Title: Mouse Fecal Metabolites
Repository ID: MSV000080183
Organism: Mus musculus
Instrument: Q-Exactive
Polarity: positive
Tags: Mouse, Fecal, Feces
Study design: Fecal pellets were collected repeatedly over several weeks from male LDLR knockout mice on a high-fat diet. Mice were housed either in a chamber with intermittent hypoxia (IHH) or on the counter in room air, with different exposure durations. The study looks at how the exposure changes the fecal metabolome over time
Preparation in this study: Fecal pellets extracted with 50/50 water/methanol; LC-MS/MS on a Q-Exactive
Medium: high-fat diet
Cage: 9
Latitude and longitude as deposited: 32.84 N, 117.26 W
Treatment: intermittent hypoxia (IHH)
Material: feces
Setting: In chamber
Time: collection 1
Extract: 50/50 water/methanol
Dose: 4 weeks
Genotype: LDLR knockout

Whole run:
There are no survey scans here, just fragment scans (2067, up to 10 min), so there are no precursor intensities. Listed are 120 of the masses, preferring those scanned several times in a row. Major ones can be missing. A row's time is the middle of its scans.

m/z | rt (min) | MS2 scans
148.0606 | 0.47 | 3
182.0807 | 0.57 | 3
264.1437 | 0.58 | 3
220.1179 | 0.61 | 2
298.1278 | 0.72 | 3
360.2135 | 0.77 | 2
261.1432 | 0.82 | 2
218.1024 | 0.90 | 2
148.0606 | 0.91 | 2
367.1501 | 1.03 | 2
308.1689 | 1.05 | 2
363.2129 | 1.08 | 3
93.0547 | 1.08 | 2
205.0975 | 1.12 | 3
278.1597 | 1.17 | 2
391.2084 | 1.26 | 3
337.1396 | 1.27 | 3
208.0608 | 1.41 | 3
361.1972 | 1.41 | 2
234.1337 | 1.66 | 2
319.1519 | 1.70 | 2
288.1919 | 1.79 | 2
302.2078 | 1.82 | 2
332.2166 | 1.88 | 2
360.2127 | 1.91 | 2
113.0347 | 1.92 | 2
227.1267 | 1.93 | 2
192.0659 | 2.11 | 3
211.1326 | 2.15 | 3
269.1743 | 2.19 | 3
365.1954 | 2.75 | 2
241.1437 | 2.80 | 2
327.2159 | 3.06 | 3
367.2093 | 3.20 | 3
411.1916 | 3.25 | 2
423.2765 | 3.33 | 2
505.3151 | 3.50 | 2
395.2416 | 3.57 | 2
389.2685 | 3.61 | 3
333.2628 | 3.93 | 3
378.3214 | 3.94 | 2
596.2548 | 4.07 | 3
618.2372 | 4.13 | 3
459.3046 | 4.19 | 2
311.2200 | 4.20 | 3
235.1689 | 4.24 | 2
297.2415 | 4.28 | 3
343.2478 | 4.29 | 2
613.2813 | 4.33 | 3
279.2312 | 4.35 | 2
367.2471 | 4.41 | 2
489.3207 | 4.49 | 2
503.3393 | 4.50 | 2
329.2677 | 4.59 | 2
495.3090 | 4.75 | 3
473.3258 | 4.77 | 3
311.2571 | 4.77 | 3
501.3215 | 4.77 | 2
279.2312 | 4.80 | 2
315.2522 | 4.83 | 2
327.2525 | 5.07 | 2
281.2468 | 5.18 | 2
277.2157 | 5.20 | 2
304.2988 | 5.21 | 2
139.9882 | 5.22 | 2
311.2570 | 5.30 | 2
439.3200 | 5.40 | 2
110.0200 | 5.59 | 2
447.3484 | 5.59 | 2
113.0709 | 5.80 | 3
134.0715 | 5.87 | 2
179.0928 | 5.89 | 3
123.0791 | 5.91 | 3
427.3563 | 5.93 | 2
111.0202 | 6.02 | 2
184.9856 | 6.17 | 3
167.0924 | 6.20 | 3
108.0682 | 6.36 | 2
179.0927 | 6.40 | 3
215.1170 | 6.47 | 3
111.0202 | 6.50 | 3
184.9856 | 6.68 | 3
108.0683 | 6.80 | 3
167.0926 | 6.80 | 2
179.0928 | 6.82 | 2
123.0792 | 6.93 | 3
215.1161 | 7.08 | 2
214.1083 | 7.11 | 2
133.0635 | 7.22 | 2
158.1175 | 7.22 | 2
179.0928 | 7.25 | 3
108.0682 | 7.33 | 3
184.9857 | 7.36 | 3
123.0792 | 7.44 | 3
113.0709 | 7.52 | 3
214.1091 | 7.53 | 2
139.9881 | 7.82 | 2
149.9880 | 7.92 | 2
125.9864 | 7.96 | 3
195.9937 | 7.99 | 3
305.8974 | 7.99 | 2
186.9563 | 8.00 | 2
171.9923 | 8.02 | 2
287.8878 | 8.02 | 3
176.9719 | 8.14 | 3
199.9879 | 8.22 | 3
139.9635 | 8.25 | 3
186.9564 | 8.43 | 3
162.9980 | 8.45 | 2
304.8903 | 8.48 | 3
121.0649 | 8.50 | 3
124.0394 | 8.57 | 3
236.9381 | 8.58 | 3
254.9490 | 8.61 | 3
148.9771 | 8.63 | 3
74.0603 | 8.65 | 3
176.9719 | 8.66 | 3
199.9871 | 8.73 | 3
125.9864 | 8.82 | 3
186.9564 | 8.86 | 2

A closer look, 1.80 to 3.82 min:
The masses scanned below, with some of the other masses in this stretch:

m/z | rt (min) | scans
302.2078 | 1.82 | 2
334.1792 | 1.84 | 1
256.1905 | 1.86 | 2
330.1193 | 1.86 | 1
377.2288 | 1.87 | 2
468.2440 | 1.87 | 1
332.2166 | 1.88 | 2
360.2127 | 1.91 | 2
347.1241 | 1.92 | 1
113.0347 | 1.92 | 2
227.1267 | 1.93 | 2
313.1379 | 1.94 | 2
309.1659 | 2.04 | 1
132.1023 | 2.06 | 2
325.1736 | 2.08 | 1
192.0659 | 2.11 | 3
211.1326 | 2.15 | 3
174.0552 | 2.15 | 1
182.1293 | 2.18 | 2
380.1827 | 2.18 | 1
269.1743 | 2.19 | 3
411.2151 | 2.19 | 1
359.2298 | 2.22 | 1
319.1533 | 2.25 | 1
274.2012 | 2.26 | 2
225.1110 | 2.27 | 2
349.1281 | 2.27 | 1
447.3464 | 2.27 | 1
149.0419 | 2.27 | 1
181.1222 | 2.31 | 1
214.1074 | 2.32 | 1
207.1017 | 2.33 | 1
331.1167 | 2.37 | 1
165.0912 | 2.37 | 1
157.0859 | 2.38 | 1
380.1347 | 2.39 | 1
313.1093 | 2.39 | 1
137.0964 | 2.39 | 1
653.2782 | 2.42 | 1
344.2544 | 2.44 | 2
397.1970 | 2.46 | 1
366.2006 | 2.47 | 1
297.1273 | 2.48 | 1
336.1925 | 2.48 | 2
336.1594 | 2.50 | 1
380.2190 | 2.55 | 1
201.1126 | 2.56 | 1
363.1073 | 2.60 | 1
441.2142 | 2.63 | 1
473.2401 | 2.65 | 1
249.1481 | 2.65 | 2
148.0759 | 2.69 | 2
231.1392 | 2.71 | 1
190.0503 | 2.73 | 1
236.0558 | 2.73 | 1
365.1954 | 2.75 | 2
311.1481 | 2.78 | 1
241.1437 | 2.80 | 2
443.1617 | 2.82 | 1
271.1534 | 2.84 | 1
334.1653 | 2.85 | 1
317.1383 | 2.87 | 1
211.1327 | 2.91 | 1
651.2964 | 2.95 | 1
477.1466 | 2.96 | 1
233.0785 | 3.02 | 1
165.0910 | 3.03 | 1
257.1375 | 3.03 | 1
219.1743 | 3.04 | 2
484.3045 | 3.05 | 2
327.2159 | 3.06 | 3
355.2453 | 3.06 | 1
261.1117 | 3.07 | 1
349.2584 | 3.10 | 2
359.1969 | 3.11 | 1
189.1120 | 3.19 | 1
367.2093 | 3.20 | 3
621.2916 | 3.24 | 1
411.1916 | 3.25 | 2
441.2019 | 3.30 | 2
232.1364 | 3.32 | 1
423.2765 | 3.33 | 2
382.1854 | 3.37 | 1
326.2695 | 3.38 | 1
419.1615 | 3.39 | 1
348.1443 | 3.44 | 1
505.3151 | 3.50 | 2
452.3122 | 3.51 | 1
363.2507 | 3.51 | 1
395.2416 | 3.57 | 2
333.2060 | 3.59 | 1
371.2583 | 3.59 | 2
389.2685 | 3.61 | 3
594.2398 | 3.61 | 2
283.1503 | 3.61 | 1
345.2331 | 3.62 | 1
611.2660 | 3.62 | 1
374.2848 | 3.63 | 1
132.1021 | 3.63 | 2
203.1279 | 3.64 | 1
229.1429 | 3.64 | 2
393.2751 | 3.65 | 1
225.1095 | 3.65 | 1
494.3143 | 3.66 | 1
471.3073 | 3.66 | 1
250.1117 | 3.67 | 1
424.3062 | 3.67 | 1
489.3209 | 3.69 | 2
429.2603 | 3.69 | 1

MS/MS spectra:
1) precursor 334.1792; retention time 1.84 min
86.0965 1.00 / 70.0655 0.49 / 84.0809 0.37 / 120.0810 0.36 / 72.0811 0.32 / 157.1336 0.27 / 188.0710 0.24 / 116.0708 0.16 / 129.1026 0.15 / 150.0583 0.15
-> Likely formula C14H27N3O4S ([M+H]+, ion C14H28N3O4S+). Confidence 0.96.
Assigned peaks:
70.0655 C4H8N+
72.0811 C4H10N+
84.0809 C5H10N+
86.0965 C5H12N+
116.0708 C5H10NO2+
120.0810 C8H10N+
129.1026 C6H13N2O+
150.0583 C5H12NO2S+ loss of C9H16N2O2
157.1336 C8H17N2O+ loss of C6H11NO3S

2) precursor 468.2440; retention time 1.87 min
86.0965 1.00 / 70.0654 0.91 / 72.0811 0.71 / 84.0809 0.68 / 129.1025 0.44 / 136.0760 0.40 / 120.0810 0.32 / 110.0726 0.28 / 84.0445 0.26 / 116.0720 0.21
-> Small ions: 120.0810 C8H10N+, 86.0965 C5H12N+, 84.0809 C5H10N+, 84.0445 C4H6NO+, 72.0811 C4H10N+, 70.0654 C4H8N+. No formula scored well. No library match.

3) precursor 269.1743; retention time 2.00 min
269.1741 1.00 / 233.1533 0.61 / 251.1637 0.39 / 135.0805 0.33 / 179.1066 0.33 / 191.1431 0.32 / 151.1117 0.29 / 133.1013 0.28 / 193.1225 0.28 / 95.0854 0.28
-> Composition C15H25O4+; not identified further. Confidence 1.00.
Assigned peaks:
95.0854 C7H11+ loss of C8H14O4
133.1013 C10H13+ loss of C5H12O4
135.0805 C9H11O+ loss of C6H14O3
151.1117 C10H15O+ loss of C5H10O3
179.1066 C11H15O2+ loss of C4H10O2
191.1431 C13H19O+ loss of C2H6O3
193.1225 C12H17O2+ loss of C3H8O2
233.1533 C15H21O2+ loss of 2 H2O
251.1637 C15H23O3+ loss of H2O
269.1741 precursor

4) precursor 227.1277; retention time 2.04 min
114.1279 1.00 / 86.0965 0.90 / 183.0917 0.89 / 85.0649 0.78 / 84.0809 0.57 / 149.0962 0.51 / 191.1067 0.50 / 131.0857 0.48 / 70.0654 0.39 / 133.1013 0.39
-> Mass differences fit 2 H2O to 191.1067. Small ions: 133.1013 C10H13+, 86.0965 C5H12N+, 84.0809 C5H10N+, 70.0654 C4H8N+. No formula scored well. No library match.

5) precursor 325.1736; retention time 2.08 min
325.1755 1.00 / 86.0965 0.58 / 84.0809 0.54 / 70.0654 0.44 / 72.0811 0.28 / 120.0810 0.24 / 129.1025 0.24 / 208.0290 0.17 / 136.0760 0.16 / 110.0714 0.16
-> Composition C16H25N2O5+; not identified further. Confidence 0.98.
Assigned peaks:
70.0654 C4H8N+
72.0811 C4H10N+
84.0809 C5H10N+
86.0965 C5H12N+
120.0810 C8H10N+
129.1025 C6H13N2O+ loss of C10H12O4
136.0760 C8H10NO+ loss of C8H15NO4
325.1755 precursor

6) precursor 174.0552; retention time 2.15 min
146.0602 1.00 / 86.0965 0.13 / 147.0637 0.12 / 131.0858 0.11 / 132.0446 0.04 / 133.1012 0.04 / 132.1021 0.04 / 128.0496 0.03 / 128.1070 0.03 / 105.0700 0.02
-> Composition C10H8NO2+; not identified further. Confidence 0.99.
Assigned peaks:
132.0446 C8H6NO+ loss of C2H2O
146.0602 C9H8NO+ loss of CO
Candidates, with the chance of each:
N-Phenylmaleimide, O=C1C=CC(=O)N1c1ccccc1 as [M+H]+ 9%
(2-oxo-2,3-dihydro-1H-indol-3-yl)acetic acid, O=C(O)CC1C(O)=Nc2ccccc21 as [M+H-H2O]+ 6%
none of these 85%

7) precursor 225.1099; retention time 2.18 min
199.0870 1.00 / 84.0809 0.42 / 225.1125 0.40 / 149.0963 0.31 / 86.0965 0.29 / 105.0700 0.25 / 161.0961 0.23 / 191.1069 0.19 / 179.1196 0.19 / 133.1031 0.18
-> Small ions: 86.0965 C5H12N+, 84.0809 C5H10N+. No formula scored well. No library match.

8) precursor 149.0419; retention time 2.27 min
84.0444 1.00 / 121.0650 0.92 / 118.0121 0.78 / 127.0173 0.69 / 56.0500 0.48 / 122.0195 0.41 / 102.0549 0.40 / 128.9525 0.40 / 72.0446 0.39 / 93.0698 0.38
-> Small ions: 84.0444 C4H6NO+, 72.0446 C3H6NO+. No formula scored well. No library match.

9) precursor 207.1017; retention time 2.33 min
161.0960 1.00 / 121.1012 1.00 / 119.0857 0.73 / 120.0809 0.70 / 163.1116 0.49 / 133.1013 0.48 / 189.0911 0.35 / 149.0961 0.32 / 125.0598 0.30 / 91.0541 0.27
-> Formula only (level 4): ion C12H15O3+; adduct uncertain.
Assigned peaks:
91.0541 C7H7+ loss of C5H8O3
119.0857 C9H11+ loss of C3H4O3
121.1012 C9H13+ loss of C3H2O3
125.0598 C7H9O2+ loss of C5H6O
133.1013 C10H13+ loss of C2H2O3
149.0961 C10H13O+ loss of C2H2O2
161.0960 C11H13O+ loss of CH2O2
163.1116 C11H15O+ loss of CO2
189.0911 C12H13O2+ loss of H2O

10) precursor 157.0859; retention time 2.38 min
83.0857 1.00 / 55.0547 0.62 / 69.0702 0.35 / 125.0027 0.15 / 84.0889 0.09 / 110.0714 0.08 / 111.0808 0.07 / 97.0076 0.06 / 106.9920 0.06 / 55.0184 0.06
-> Composition C8H13O3+; not identified further. Confidence 1.00.
Assigned peaks:
55.0184 C3H3O+ loss of C5H10O2
55.0547 C4H7+ loss of C4H6O3
69.0702 C5H9+ loss of C3H4O3
83.0857 C6H11+ loss of C2H2O3
111.0808 C7H11O+ loss of CH2O2

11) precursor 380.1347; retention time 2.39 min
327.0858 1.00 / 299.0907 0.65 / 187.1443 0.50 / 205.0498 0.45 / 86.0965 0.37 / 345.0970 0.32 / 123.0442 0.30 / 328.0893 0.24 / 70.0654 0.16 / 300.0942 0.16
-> Composition C18H22NO8+; not identified further. Confidence 0.97.
Assigned peaks:
123.0442 C7H7O2+
205.0498 C11H9O4+ loss of C7H13NO4
299.0907 C17H15O5+
327.0858 C18H15O6+ loss of 2 H2O + NH3
345.0970 C18H17O7+ loss of H2O + NH3

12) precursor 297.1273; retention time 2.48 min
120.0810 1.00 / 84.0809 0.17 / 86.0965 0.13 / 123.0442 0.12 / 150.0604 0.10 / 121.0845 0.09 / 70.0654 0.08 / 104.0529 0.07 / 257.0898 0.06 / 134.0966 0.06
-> C14H20N2O3S, [M+H]+: H-Phe-Met-OH or an isomer (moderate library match). CSCCC(NC(=O)C(N)Cc1ccccc1)C(=O)O. Belongs to Organic acids and derivatives / Carboxylic acids and derivatives.
Assigned peaks:
70.0654 C4H8N+
84.0809 C5H10N+
86.0965 C5H12N+
104.0529 C4H10NS+ loss of C10H11NO3
120.0810 C8H10N+ loss of C6H11NO3S

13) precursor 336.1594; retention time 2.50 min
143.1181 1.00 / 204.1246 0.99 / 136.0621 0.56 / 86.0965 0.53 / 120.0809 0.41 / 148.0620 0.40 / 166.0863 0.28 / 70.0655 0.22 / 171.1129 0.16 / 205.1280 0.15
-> Small ions: 120.0809 C8H10N+, 86.0965 C5H12N+, 70.0655 C4H8N+. No formula scored well. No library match.

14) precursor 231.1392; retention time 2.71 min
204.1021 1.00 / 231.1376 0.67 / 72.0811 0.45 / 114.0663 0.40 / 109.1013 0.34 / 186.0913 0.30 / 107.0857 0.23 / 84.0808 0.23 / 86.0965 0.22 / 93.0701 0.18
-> Small ions: 109.1013 C8H13+, 107.0857 C8H11+, 93.0701 C7H9+, 86.0965 C5H12N+, 72.0811 C4H10N+. No formula scored well. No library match.

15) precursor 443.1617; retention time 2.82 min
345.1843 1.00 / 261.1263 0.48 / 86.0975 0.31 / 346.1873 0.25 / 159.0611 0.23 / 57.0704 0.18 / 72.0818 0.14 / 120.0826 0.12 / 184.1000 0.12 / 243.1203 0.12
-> Likely formula C16H31N2O8PS ([M+H]+, ion C16H32N2O8PS+). Confidence 0.91. Likely class: Carboxylic acids and derivatives.
Assigned peaks:
57.0704 C4H9+
72.0818 C4H10N+
86.0975 C5H12N+
345.1843 C16H29N2O4S+ loss of H3PO4

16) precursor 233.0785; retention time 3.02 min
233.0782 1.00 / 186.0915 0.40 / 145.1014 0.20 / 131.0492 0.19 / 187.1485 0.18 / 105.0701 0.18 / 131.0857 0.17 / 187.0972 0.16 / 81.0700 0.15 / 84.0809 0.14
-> Small ions: 131.0857 C10H11+, 105.0701 C8H9+, 84.0809 C5H10N+, 81.0700 C6H9+. No formula scored well. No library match.

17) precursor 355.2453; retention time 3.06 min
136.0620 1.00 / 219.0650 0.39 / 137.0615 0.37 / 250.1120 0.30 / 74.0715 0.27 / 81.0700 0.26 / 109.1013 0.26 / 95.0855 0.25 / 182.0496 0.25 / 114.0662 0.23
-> Small ions: 109.1013 C8H13+, 95.0855 C7H11+, 81.0700 C6H9+, 74.0715 C2H8N3+. No formula scored well. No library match.

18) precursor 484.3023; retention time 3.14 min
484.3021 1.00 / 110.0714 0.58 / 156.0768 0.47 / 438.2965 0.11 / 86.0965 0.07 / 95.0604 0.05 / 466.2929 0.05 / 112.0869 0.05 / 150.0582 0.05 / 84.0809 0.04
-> Likely formula C24H41N3O7 ([M+H]+, ion C24H42N3O7+). Confidence 0.75. Likely class: Carboxylic acids and derivatives.
Assigned peaks:
84.0809 C5H10N+
86.0965 C5H12N+
95.0604 C5H7N2+
110.0714 C5H8N3+
112.0869 C5H10N3+
156.0768 C6H10N3O2+
438.2965 C23H40N3O5+ loss of CH2O2
466.2929 C24H40N3O6+ loss of H2O
484.3021 precursor
Candidates for C24H41N3O7 [M+H]+, with the chance of each:
CC(CCCCCCCCCC(=O)NC(Cc1cnc[nH]1)C(=O)O)OC1OC(C)C(O)CC1O (in silico) 11%
none of these 89%

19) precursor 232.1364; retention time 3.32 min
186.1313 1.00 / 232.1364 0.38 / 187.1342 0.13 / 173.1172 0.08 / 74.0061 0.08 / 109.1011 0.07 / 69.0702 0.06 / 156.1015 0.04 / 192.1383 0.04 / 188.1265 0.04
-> Likely formula C11H21NO2S ([M+H]+, ion C11H22NO2S+). Confidence 0.98. Likely class: Carboxylic acids and derivatives.
Assigned peaks:
69.0702 C5H9+ loss of C6H13NO2S
74.0061 C2H4NS+ loss of C9H18O2
109.1011 C8H13+ loss of C3H9NO2S
156.1015 C8H14NO2+ loss of C3H8S
186.1313 C10H20NS+ loss of CH2O2
232.1364 precursor

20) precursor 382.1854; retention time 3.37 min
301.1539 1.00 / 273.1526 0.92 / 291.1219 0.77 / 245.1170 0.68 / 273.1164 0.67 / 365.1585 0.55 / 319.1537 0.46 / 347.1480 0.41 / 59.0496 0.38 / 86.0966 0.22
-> Composition C19H28NO7+; not identified further. Confidence 0.96.
Assigned peaks:
59.0496 C3H7O+
245.1170 C15H17O3+ loss of C4H11NO4
291.1219 C16H19O5+ loss of C3H9NO2
319.1537 C18H23O5+ loss of CH5NO2
347.1480 C19H23O6+ loss of H2O + NH3
365.1585 C19H25O7+ loss of NH3

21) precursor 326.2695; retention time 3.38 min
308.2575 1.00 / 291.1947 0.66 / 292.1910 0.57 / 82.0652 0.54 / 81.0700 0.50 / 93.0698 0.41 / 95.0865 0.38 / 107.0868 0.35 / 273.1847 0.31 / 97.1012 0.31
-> Composition C19H36NO3+; not identified further. Confidence 1.00.
Assigned peaks:
81.0700 C6H9+
82.0652 C5H8N+
93.0698 C7H9+
95.0865 C7H11+
97.1012 C7H13+
107.0868 C8H11+
308.2575 C19H34NO2+ loss of H2O

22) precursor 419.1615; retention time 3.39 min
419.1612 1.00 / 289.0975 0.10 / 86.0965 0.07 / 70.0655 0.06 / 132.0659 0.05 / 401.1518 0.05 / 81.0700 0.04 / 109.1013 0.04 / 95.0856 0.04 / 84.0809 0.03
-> Likely formula C19H28N2O5S ([M+Na]+, ion C19H28N2NaO5S+). Another ion of the same compound would help confirm this. Confidence 0.92.
Assigned peaks:
70.0655 C4H8N+
81.0700 C6H9+
84.0809 C5H10N+
86.0965 C5H12N+
95.0856 C7H11+
109.1013 C8H13+
132.0659 C5H10NO3+
289.0975 C13H18N2NaO2S+ loss of C6H10O3
401.1518 C19H26N2NaO4S+ loss of H2O
419.1612 precursor

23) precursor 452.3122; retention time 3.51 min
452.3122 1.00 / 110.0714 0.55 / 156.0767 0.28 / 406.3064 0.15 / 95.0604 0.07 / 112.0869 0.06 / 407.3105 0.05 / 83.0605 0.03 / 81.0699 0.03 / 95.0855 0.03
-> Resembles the [M+H-H2O]+ spectrum of His-CA (CC(CCC(=O)NC(Cc1c[nH]cn1)C(=O)O)C1CCC2C3C(O)CC4CC(O)CCC4(C)C3CC(O)C12C, m/z 528.3432); the precursor differs by -C6H4. That gives C24H42N3O5+. Treat the relationship as a lead only.
Assigned peaks:
81.0699 C6H9+
83.0605 C4H7N2+
95.0604 C5H7N2+
95.0855 C7H11+
110.0714 C5H8N3+
112.0869 C5H10N3+
156.0767 C6H10N3O2+
452.3122 precursor

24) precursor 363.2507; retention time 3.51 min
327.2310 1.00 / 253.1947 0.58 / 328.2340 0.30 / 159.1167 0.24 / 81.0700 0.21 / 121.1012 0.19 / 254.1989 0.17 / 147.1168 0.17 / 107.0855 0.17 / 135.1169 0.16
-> Level 3: related to the [M+H-H2O]+ ion of cholic acid, CC(CCC(=O)O)C1CCC2C3C(O)CC4CC(O)CCC4(C)C3CC(O)C12C, with -C2H4 (-28.0313 Da). That gives C22H35O4+. Treat the relationship as a lead only.
Assigned peaks:
81.0700 C6H9+
107.0855 C8H11+
121.1012 C9H13+
135.1169 C10H15+
147.1168 C11H15+
159.1167 C12H15+
327.2310 C22H31O2+ loss of 2 H2O

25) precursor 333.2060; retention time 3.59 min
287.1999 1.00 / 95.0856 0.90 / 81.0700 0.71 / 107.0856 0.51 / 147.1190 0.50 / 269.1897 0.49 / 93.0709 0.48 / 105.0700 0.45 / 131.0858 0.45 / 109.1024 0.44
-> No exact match. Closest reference: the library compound, CC1CCC2(CO)C(C(=O)O)=CCCC2C1(C)CCC(CO)CCO ([M+H-2H2O]+ 319.2268), shifted by +13.9793 (+O -H2). That gives C20H29O4+. Probably CH2 oxidized to a carbonyl; the site is not known. Treat the relationship as a lead only.
Assigned peaks:
81.0700 C6H9+
93.0709 C7H9+
95.0856 C7H11+
105.0700 C8H9+
107.0856 C8H11+
109.1024 C8H13+
131.0858 C10H11+
269.1897 C19H25O+ loss of CH2O2 + H2O
287.1999 C19H27O2+ loss of CH2O2

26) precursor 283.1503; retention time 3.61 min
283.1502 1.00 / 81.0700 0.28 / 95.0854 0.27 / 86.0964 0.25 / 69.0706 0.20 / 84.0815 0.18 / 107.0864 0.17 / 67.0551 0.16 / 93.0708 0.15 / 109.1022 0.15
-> Ranked ion formulas (unconfirmed): C10H23N2O7+, score 0.69. If right, neutral C10H22N2O7, [M+H]+. Under C10H23N2O7+: fragments: 109.1022 C8H13+, 107.0864 C8H11+, 95.0854 C7H11+, 93.0708 C7H9+, 86.0964 C5H12N+, 84.0815 C5H10N+, 81.0700 C6H9+, 69.0706 C5H9+, 67.0551 C5H7+. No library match.

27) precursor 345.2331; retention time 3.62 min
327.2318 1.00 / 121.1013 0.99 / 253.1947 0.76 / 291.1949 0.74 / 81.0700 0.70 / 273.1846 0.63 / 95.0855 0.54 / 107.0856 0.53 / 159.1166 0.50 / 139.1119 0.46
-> Small ions: 159.1166 C12H15+, 121.1013 C9H13+, 107.0856 C8H11+, 95.0855 C7H11+, 81.0700 C6H9+. No formula scored well. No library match.

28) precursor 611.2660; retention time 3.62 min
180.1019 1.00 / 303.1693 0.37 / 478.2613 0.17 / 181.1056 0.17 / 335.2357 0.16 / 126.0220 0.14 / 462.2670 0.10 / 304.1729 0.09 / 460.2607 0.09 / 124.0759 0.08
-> Likely formula C26H43NO10S2 ([M+NH4]+, ion C26H47N2O10S2+). Confidence 0.87. Likely class: Steroids and steroid derivatives. This scan alone may not settle the call.
Assigned peaks:
124.0759 C7H10NO+
126.0220 C2H8NO3S+
180.1019 C10H14NO2+
303.1693 C17H23N2O3+
478.2613 C22H40NO10+ loss of C4H7NS2
Candidates for C26H43NO10S2 [M+NH4]+, with the chance of each:
Taurocholenate sulfate, CC(C=CC(=O)NCCS(=O)(=O)O)C1CCC2C3C(O)CC4CC(OS(=O)(=O)O)CCC4(C)C3CC(O)C12C 8%
CC(CCC(=O)NCCS(=O)(=O)O)C1CCC2C3C(OS(=O)(=O)O)CC4CC(=O)CCC4(C)C3CC(O)C12C (in silico) 6%
CC(CCC(=O)NCCS(=O)(=O)O)C1CCC2C3C(O)CC4CC(=O)CCC4(C)C3CC(OS(=O)(=O)O)C12C (in silico) 4%
none of these 82%

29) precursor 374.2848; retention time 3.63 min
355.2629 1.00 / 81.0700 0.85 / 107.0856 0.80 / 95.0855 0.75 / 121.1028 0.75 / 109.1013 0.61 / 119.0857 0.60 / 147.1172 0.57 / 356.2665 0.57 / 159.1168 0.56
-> Small ions: 159.1168 C12H15+, 147.1172 C11H15+, 119.0857 C9H11+, 109.1013 C8H13+, 107.0856 C8H11+, 95.0855 C7H11+, 81.0700 C6H9+. No formula scored well. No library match.

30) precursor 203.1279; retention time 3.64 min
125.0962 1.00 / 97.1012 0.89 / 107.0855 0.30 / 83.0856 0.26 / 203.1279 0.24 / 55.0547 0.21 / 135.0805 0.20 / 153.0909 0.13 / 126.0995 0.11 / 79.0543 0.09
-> Composition C10H19O4+; not identified further. Confidence 1.00.
Assigned peaks:
55.0547 C4H7+ loss of C6H12O4
79.0543 C6H7+
83.0856 C6H11+ loss of C4H8O4
97.1012 C7H13+ loss of C3H6O4
107.0855 C8H11+
125.0962 C8H13O+ loss of C2H6O3
135.0805 C9H11O+
153.0909 C9H13O2+
203.1279 precursor

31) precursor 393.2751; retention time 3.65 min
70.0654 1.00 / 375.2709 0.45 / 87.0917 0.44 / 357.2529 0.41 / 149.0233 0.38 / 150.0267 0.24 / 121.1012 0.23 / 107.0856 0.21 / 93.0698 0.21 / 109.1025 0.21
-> Likely formula C22H36N2O4 ([M+H]+, ion C22H37N2O4+). Confidence 0.80.
Assigned peaks:
70.0654 C4H8N+
87.0917 C4H11N2+
93.0698 C7H9+
107.0856 C8H11+
109.1025 C8H13+
121.1012 C9H13+
149.0233 C8H5O3+
357.2529 C22H33N2O2+ loss of 2 H2O

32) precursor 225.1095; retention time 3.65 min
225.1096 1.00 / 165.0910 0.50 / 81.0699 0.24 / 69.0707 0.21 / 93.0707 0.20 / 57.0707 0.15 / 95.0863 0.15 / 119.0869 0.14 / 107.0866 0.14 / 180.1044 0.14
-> Small ions: 95.0863 C7H11+, 81.0699 C6H9+, 69.0707 C5H9+, 57.0707 C4H9+. No formula scored well. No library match.

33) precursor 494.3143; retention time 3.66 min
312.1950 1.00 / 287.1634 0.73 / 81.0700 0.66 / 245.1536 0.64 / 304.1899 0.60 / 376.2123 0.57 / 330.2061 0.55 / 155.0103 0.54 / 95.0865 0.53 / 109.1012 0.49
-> Tentative composition C27H44NO7+. This scan alone may not settle the call. Confidence 0.62.
Assigned peaks:
81.0700 C6H9+
95.0865 C7H11+
109.1012 C8H13+
245.1536 C16H21O2+
287.1634 C18H23O3+
304.1899 C18H26NO3+ loss of C9H18O4
330.2061 C20H28NO3+ loss of C7H16O4
376.2123 C21H30NO5+ loss of C6H14O2

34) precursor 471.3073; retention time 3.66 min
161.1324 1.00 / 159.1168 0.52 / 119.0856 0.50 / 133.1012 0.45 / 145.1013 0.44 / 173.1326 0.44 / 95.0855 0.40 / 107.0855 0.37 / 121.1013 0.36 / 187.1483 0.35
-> Likely formula C29H42O5 ([M+H]+, ion C29H43O5+). Confidence 0.86.
Assigned peaks:
95.0855 C7H11+
107.0855 C8H11+
119.0856 C9H11+
121.1013 C9H13+
133.1012 C10H13+
145.1013 C11H13+
159.1168 C12H15+
161.1324 C12H17+
173.1326 C13H17+
187.1483 C14H19+

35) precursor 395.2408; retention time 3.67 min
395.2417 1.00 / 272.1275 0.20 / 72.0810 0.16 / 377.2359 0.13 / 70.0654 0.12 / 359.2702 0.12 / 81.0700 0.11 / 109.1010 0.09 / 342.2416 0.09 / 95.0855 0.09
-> Small ions: 109.1010 C8H13+, 95.0855 C7H11+, 81.0700 C6H9+, 72.0810 C4H10N+, 70.0654 C4H8N+. No formula scored well. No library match.

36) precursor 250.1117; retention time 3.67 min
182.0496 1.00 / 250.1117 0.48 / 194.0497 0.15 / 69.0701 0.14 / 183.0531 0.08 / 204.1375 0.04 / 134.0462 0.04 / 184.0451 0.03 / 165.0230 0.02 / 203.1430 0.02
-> Tentatively N-(3-methylbut-2-enyl)-2-methylsulfanyl-7H-purin-6-amine, CSc1nc(NCC=C(C)C)c2[nH]cnc2n1 (C11H15N5S, [M+H]+). Confidence 0.69. Likely class: Imidazopyrimidines.
Assigned peaks:
69.0701 C5H9+ loss of C6H7N5S
182.0496 C6H8N5S+ loss of C5H8
194.0497 C7H8N5S+ loss of C4H8
250.1117 precursor
Candidates for C11H15N5S [M+H]+, with the chance of each:
N-(3-methylbut-2-enyl)-2-methylsulfanyl-7H-purin-6-amine, CSc1nc(NCC=C(C)C)c2[nH]cnc2n1 69%
none of these 31%

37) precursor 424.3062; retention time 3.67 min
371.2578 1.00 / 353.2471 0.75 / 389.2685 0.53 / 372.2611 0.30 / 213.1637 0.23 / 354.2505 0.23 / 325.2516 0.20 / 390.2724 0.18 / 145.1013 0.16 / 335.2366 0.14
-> Likely 3-alpha-7-beta-12-keto, CC(CCC(=O)O)C1CCC2C3C(O)CC4CC(O)CCC4(C)C3CC(=O)C12C or a close isomer (C24H38O5, [M+NH4]+). Confidence 0.85. Likely class: Steroids and steroid derivatives.
Assigned peaks:
145.1013 C11H13+
213.1637 C16H21+
325.2516 C23H33O+
335.2366 C24H31O+
353.2471 C24H33O2+
371.2578 C24H35O3+ loss of 2 H2O + NH3
389.2685 C24H37O4+ loss of H2O + NH3
Candidates for C24H38O5 [M+NH4]+, with the chance of each:
3-alpha-7-beta-12-keto, CC(CCC(=O)O)C1CCC2C3C(O)CC4CC(O)CCC4(C)C3CC(=O)C12C 47%
CC(CCC(=O)O)C1CCC2C3C(=O)C(O)C4CC(O)CCC4(C)C3CCC12C 5%
3alpha,12beta-Dihydroxy-11-oxo-5beta-cholan-24-oic Acid, CC(CCC(=O)O)C1CCC2C3CCC4CC(O)CCC4(C)C3C(=O)C(O)C12C 4%
CC(CCC(=O)O)C1CCC2C3OC(=O)CC4CC(O)CCC4(C)C3CCC12C 3%
CC(CCC(=O)O)C1CC(=O)C2C3CCC4CC(O)CCC4(C)C3CC(O)C12C 3%
none of these 38%

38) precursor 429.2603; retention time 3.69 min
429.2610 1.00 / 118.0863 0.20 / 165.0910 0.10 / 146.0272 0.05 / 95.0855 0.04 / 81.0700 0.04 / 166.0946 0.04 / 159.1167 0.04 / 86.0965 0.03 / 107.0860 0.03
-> Appears at about the same time as scan 37, and together they fit one molecule, C24H38O5, as [M+NH4]+ there and [M+Na]+ here. Without that clue: Small ions: 159.1167 C12H15+, 118.0863 C5H12NO2+, 107.0860 C8H11+, 95.0855 C7H11+, 86.0965 C5H12N+, 81.0700 C6H9+. No formula scored well. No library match.

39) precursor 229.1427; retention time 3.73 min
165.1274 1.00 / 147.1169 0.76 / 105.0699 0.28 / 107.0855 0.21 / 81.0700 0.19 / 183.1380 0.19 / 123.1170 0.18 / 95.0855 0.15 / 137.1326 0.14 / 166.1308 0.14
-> A weak lead: FA 12:2;O2, C12H20O4, [M+H]+. Confidence 0.53.
Assigned peaks:
81.0700 C6H9+ loss of C6H12O4
95.0855 C7H11+ loss of C5H10O4
105.0699 C8H9+
107.0855 C8H11+ loss of C4H10O4
123.1170 C9H15+ loss of C3H6O4
137.1326 C10H17+ loss of C2H4O4
147.1169 C11H15+
165.1274 C11H17O+ loss of CH2O2 + H2O
183.1380 C11H19O2+ loss of CH2O2

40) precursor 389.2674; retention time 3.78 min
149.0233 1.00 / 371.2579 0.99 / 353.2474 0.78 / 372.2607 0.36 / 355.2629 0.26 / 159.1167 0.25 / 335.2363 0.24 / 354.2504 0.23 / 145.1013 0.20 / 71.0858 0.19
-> Elutes with scan 37, and together they fit one molecule, C24H38O5, as [M+NH4]+ there and [M+H-H2O]+ here. That would make the ion C24H37O4+.
Assigned peaks:
71.0858 C5H11+
145.1013 C11H13+
149.0233 C8H5O3+
159.1167 C12H15+
335.2363 C24H31O+ loss of 3 H2O
353.2474 C24H33O2+ loss of 2 H2O
371.2579 C24H35O3+ loss of H2O

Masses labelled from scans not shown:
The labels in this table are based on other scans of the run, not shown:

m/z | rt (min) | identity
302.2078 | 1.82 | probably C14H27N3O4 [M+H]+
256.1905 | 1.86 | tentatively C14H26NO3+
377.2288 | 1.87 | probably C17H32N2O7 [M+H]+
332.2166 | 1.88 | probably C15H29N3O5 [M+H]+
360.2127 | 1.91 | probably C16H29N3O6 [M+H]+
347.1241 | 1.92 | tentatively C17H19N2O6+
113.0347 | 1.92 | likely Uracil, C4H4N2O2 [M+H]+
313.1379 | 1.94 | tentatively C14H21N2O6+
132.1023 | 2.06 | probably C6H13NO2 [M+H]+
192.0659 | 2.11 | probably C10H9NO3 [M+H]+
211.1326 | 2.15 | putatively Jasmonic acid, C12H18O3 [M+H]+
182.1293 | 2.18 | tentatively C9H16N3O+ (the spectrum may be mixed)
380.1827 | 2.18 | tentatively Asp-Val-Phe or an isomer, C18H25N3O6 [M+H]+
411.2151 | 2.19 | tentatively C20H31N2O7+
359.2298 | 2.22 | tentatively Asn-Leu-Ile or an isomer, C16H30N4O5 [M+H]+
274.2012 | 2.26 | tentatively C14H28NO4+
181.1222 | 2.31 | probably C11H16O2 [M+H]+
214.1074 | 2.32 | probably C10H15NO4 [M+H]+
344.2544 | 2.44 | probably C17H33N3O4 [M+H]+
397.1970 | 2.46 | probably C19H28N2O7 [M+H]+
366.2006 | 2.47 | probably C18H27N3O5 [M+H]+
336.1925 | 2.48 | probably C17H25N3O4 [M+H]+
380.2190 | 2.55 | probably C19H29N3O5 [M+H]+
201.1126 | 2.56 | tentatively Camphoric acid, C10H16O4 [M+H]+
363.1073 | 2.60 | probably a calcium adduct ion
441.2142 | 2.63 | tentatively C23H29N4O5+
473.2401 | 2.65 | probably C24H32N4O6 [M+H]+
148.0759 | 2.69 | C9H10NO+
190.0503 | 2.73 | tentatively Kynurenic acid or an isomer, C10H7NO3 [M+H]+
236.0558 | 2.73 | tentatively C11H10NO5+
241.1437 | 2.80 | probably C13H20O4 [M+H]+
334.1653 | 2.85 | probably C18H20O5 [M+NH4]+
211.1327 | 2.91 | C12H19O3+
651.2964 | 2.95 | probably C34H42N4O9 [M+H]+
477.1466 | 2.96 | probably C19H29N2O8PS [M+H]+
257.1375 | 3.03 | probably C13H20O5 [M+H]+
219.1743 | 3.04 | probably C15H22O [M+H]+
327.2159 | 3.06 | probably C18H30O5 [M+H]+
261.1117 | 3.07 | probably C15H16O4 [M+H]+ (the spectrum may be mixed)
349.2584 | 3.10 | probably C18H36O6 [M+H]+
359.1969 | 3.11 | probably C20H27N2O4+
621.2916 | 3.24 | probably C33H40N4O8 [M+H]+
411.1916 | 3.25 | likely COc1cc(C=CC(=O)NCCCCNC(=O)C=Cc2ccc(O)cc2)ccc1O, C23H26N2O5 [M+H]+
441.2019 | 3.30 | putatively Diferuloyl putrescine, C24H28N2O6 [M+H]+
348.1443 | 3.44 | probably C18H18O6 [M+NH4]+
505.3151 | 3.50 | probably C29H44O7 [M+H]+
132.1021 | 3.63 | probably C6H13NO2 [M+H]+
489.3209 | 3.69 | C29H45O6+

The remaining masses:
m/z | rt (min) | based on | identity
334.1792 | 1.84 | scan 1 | probably C14H27N3O4S [M+H]+
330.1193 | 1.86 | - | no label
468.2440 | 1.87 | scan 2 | no label
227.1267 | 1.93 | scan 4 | no label
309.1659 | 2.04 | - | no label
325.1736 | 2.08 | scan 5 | C16H25N2O5+
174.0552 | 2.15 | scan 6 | C10H8NO2+
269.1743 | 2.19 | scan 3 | C15H25O4+
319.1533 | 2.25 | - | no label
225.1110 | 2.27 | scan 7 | no label
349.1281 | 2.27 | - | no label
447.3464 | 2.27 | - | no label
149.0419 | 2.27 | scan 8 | no label
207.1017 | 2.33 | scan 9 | C12H15O3+
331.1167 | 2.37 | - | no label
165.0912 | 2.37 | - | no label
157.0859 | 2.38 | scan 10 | C8H13O3+
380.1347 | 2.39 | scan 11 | C18H22NO8+
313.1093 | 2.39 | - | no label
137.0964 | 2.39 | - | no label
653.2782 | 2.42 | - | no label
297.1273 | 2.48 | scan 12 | tentatively H-Phe-Met-OH or an isomer, C14H20N2O3S [M+H]+
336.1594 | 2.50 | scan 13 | no label
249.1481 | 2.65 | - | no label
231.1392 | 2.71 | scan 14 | no label
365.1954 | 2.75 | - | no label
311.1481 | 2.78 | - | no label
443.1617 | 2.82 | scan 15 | probably C16H31N2O8PS [M+H]+
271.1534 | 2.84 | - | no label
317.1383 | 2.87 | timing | probably [M+H]+ of the molecule that gives 334.1653 (C18H20O5)
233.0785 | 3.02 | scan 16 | no label
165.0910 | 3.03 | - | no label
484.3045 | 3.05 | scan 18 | probably C24H41N3O7 [M+H]+
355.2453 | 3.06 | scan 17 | no label
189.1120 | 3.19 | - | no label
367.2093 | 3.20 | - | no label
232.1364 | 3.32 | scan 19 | probably C11H21NO2S [M+H]+
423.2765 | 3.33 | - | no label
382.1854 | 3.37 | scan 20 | C19H28NO7+
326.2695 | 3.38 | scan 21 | C19H36NO3+
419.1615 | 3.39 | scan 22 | probably C19H28N2O5S [M+Na]+
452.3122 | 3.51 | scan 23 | C24H42N3O5+
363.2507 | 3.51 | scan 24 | C22H35O4+
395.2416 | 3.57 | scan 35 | no label
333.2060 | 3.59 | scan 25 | C20H29O4+
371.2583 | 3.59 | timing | probably [M+H-2H2O]+ of the molecule that gives 424.3062 (likely 3-alpha-7-beta-12-keto or an isomer)
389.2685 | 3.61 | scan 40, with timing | probably [M+H-H2O]+ of the molecule that gives 424.3062 (likely 3-alpha-7-beta-12-keto or an isomer)
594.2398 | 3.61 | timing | probably [M+H]+ of the molecule that gives 611.2660 (C26H43NO10S2)
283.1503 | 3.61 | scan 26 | no label
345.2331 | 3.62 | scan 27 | no label
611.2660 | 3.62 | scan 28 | probably C26H43NO10S2 [M+NH4]+
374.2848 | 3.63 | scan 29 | no label
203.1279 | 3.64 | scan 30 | C10H19O4+
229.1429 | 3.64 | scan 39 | tentatively FA 12:2;O2, C12H20O4 [M+H]+
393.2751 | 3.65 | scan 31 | probably C22H36N2O4 [M+H]+
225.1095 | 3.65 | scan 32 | no label
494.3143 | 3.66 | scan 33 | tentatively C27H44NO7+
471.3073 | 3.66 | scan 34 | probably C29H42O5 [M+H]+
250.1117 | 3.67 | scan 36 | tentatively N-(3-methylbut-2-enyl)-2-methylsulfanyl-7H-purin-6-amine, C11H15N5S [M+H]+
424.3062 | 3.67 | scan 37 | likely 3-alpha-7-beta-12-keto or an isomer, C24H38O5 [M+NH4]+
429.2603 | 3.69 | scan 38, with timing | probably [M+Na]+ of the molecule that gives 424.3062 (likely 3-alpha-7-beta-12-keto or an isomer)

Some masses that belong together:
- At 2.85 min, 2 masses probably come from one molecule, C18H20O5: 334.1653 [M+NH4]+ and 317.1383 [M+H]+.
- At 3.62 min, 2 masses probably come from one molecule, C26H43NO10S2: 611.2660 [M+NH4]+ and 594.2398 [M+H]+.
- At 3.67 min, 4 masses probably come from one molecule, likely 3-alpha-7-beta-12-keto or an isomer (C24H38O5): 424.3062 [M+NH4]+, 429.2603 [M+Na]+, 389.2685 [M+H-H2O]+ and 371.2583 [M+H-2H2O]+.